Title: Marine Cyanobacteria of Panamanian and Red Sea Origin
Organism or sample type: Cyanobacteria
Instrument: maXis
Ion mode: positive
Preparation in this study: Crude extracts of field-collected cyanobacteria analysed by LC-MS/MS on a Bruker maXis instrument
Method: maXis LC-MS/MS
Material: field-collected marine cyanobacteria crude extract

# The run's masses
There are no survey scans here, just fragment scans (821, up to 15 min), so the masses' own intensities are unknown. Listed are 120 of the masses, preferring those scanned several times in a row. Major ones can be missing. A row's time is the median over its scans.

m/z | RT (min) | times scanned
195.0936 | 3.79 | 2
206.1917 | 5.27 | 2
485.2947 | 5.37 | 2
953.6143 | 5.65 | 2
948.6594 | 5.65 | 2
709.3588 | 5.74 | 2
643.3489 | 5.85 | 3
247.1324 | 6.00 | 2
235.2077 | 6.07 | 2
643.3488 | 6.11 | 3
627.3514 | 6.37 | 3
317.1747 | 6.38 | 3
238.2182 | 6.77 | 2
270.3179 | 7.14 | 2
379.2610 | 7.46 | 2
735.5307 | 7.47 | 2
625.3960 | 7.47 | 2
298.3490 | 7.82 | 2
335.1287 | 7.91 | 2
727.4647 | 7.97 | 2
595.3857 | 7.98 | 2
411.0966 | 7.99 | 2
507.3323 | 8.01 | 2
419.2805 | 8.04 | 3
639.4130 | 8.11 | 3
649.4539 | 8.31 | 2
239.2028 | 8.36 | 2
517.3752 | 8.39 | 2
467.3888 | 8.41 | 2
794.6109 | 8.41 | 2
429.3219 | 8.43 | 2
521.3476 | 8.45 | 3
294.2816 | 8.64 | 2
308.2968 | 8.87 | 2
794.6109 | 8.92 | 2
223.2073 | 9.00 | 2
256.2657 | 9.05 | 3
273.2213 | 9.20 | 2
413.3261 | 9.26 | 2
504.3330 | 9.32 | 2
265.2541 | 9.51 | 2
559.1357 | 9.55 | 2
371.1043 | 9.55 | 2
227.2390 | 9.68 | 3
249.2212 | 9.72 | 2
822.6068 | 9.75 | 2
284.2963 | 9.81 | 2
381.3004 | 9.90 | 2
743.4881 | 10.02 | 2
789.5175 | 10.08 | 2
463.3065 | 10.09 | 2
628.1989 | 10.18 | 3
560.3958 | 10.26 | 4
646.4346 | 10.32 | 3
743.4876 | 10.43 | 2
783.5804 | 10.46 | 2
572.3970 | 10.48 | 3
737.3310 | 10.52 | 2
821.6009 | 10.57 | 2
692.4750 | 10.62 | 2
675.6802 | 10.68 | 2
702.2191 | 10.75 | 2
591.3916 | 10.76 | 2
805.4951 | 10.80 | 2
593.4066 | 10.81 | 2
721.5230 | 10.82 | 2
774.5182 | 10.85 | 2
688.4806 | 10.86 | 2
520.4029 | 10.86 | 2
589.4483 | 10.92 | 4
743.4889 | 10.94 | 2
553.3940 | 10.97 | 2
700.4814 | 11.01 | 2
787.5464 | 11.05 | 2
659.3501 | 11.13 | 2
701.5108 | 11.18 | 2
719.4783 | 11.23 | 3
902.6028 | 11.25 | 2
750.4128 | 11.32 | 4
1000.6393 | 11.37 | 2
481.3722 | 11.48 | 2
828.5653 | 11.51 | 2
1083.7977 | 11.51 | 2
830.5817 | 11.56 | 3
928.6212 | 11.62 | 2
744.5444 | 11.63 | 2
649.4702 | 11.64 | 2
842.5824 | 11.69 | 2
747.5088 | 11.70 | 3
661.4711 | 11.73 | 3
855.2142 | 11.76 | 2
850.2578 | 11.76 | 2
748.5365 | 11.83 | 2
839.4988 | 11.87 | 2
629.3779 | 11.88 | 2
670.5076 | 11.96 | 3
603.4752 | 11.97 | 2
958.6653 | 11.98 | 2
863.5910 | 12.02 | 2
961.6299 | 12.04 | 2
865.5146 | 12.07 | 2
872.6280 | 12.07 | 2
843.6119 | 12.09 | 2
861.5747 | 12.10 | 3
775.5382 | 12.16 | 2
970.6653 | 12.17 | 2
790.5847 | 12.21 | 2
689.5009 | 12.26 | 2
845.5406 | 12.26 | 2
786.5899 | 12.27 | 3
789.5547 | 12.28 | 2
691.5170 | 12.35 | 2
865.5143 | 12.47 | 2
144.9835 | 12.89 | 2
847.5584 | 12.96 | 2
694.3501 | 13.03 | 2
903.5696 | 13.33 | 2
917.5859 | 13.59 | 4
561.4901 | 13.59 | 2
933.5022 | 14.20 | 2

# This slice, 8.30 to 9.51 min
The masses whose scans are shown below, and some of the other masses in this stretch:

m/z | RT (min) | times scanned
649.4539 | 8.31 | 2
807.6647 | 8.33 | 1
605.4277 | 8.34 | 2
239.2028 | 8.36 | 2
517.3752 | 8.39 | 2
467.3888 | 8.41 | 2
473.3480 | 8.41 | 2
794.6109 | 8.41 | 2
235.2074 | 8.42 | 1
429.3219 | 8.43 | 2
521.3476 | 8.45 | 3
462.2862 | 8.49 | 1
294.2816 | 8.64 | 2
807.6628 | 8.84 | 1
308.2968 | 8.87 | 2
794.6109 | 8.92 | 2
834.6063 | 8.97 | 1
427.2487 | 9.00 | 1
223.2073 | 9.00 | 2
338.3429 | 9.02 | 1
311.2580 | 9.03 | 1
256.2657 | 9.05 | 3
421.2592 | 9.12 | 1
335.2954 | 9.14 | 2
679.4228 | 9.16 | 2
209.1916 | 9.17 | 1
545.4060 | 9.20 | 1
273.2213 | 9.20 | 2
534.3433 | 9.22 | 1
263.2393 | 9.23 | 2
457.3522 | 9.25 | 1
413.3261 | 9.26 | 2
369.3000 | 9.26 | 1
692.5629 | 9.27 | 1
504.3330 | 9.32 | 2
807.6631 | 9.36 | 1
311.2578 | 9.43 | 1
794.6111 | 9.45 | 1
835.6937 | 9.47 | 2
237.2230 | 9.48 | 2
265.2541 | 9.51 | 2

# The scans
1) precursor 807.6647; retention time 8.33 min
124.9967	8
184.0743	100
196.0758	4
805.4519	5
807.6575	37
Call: Assigned product ions: 196.0758 C13H10NO+, 124.9967 C4HN2O3+. Composition C44H92N2O8P+; not identified further. Class: Glycerophospholipids.

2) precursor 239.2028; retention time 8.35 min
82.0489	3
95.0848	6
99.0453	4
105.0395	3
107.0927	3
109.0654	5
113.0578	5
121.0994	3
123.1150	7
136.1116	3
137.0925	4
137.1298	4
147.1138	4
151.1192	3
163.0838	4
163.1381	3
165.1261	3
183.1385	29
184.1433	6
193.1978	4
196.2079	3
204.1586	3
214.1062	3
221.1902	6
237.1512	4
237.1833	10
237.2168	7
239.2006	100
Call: Losses from the precursor: H2O to 221.1902, CH2O2 to 193.1978, C4H8 to 183.1385. Best ion formula, uncertain: C15H27O2+.

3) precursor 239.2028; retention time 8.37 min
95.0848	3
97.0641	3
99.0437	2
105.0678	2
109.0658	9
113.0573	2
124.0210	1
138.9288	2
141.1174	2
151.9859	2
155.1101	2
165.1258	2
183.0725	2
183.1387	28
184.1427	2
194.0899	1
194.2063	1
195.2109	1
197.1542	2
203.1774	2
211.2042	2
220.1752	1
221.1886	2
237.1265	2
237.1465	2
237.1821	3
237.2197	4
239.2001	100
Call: Losses from the precursor: C4H8 to 183.1387. Fragment formulas: 183.1387 C11H19O2+, 165.1258 C11H17O+, 109.0658 C7H9O+, 99.0437 C5H7O2+, 97.0641 C6H9O+, 95.0848 C7H11+. Best ion formula, uncertain: C15H27O2+.

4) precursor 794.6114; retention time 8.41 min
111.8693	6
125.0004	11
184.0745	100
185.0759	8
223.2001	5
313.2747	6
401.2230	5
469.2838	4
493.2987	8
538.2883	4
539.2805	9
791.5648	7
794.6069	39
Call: Assigned product ions: 313.2747 C19H37O3+, 125.0004 C2H6O4P+. Likely formula C46H84NO7P ([M+H]+, ion C46H85NO7P+). Class: Glycerophospholipids.

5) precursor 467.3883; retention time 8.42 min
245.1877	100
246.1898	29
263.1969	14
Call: Best ion formula, uncertain: C30H52NaO2+.

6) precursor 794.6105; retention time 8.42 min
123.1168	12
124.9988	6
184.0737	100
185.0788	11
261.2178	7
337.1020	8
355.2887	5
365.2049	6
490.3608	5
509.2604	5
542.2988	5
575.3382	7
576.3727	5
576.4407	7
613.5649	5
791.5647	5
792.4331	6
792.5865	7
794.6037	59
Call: Fragments: 576.4407 C31H63NO6P+, 490.3608 C26H53NO5P+, 124.9988 C2H6O4P+, 123.1168 C9H15+. Likely the lipid PC O-38:5 (C46H84NO7P, [M+H]+).

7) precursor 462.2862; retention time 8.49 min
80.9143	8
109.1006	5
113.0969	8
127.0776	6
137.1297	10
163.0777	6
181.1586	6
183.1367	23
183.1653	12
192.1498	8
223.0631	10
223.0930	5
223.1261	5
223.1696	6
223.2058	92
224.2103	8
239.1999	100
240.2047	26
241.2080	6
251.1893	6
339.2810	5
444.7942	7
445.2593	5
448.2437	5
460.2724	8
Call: Fragments: 239.1999 C15H27O2+, 223.2058 C15H27O+, 183.1367 C11H19O2+. Best ion formula, uncertain: C26H40NO6+.

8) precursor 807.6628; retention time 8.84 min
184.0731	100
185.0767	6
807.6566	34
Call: Composition C44H92N2O8P+; not identified further.

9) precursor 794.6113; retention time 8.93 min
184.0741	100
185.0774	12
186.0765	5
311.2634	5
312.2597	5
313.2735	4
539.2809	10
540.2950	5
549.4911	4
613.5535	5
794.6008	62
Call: Peaks explained: 549.4911 C35H65O4+, 313.2735 C19H37O3+. Likely formula C46H84NO7P ([M+H]+, ion C46H85NO7P+). Class: Glycerophospholipids.

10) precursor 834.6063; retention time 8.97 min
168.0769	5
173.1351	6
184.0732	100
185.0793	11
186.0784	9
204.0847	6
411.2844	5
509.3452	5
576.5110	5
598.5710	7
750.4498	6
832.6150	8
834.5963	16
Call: Assigned ions: 204.0847 C8H14NO5+, 184.0732 C5H15NO4P+, 168.0769 C5H15NO3P+. Likely the lipid PC 40:6 (C48H84NO8P, [M+H]+).

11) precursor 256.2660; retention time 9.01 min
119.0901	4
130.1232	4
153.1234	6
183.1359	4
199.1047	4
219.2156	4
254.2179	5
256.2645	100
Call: Best ion formula, uncertain: C16H34NO+. This scan alone may not settle the call.

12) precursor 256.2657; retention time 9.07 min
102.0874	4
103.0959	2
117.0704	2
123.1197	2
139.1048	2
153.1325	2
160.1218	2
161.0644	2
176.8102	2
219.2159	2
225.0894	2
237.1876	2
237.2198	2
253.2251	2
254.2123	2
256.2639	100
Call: Best ion formula, uncertain: C16H34NO+. This scan alone may not settle the call.

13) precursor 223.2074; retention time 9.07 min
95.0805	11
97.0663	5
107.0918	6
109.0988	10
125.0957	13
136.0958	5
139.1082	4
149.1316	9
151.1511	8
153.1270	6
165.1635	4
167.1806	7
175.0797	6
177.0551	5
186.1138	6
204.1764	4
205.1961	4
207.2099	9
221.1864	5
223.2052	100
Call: Losses from the precursor: H2O to 205.1961. Peaks explained: 149.1316 C11H17+, 125.0957 C8H13O+. Composition C15H27O+; not identified further.

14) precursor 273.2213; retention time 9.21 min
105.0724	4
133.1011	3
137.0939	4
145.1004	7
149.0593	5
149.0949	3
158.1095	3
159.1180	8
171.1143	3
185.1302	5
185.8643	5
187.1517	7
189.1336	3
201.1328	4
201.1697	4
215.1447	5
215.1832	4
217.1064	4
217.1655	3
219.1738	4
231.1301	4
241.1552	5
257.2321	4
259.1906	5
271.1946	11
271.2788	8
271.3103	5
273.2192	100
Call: Best ion formula, uncertain: C19H29O+.

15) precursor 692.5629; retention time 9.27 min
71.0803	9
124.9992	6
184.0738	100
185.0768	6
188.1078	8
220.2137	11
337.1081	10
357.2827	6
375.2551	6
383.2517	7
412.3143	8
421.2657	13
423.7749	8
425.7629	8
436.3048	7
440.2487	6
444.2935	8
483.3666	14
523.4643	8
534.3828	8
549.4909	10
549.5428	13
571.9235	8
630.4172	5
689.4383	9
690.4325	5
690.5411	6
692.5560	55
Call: Peaks explained: 549.4909 C35H65O4+, 412.3143 C20H47NO5P+, 383.2517 C18H40O6P+, 357.2827 C24H37O2+, 188.1078 C12H14NO+, 124.9992 C2H6O4P+. Likely formula C38H78NO7P ([M+H]+, ion C38H79NO7P+). Class: Glycerophospholipids.

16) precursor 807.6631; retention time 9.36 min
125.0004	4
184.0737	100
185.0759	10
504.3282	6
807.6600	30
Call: Composition C44H92N2O8P+; not identified further. Class: Glycerophospholipids.

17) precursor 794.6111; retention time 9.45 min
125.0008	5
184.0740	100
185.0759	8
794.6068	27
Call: Likely formula C46H84NO7P ([M+H]+, ion C46H85NO7P+). Class: Glycerophospholipids.

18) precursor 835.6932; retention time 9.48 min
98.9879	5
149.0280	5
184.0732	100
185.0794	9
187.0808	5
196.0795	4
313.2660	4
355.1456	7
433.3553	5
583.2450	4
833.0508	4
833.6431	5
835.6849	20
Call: Likely formula C46H95N2O8P ([M+H]+, ion C46H96N2O8P+).

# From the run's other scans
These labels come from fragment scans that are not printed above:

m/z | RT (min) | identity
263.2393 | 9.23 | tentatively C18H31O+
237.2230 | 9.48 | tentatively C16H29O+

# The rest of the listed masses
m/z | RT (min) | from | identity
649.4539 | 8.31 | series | probably a PEG-type polymer or detergent, one of a series with steps of C2H4O
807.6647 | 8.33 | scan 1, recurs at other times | C44H92N2O8P+ (perhaps background, or a peak's tail)
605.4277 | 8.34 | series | probably a PEG-type polymer or detergent, one of a series with steps of C2H4O
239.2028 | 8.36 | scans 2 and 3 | tentatively C15H27O2+
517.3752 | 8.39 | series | probably a PEG-type polymer or detergent, one of a series with steps of C2H4O
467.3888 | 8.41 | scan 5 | tentatively C30H52NaO2+
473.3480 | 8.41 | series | probably a PEG-type polymer or detergent, one of a series with steps of C2H4O
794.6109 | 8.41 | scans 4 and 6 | likely PC O-38:5, C46H84NO7P [M+H]+
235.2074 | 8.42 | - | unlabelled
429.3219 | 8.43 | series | probably a PEG-type polymer or detergent, one of a series with steps of C2H4O
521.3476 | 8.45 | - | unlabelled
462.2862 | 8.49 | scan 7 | tentatively C26H40NO6+
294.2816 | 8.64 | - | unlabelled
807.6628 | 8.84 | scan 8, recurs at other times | C44H92N2O8P+ (perhaps background, or a peak's tail)
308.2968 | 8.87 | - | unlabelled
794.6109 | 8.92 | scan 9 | probably C46H84NO7P [M+H]+
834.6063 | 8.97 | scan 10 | likely PC 40:6, C48H84NO8P [M+H]+
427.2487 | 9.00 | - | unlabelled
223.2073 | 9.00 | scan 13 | probably C15H27O+
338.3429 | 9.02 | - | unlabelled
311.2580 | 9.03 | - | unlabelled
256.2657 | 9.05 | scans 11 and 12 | tentatively C16H34NO+
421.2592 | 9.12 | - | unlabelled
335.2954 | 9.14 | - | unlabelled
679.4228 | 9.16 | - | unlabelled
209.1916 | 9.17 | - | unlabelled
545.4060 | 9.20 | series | probably a PEG-type polymer or detergent, one of a series with steps of C2H4O
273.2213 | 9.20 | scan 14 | tentatively C19H29O+
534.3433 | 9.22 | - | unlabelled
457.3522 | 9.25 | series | probably a PEG-type polymer or detergent, one of a series with steps of C2H4O
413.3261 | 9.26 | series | probably a PEG-type polymer or detergent, one of a series with steps of C2H4O
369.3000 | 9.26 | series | probably a PEG-type polymer or detergent, one of a series with steps of C2H4O
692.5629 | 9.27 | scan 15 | probably C38H78NO7P [M+H]+
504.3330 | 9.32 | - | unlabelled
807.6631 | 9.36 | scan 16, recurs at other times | C44H92N2O8P+ (perhaps background, or a peak's tail)
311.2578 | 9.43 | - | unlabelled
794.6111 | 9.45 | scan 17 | probably C46H84NO7P [M+H]+
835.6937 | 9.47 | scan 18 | probably C46H95N2O8P [M+H]+
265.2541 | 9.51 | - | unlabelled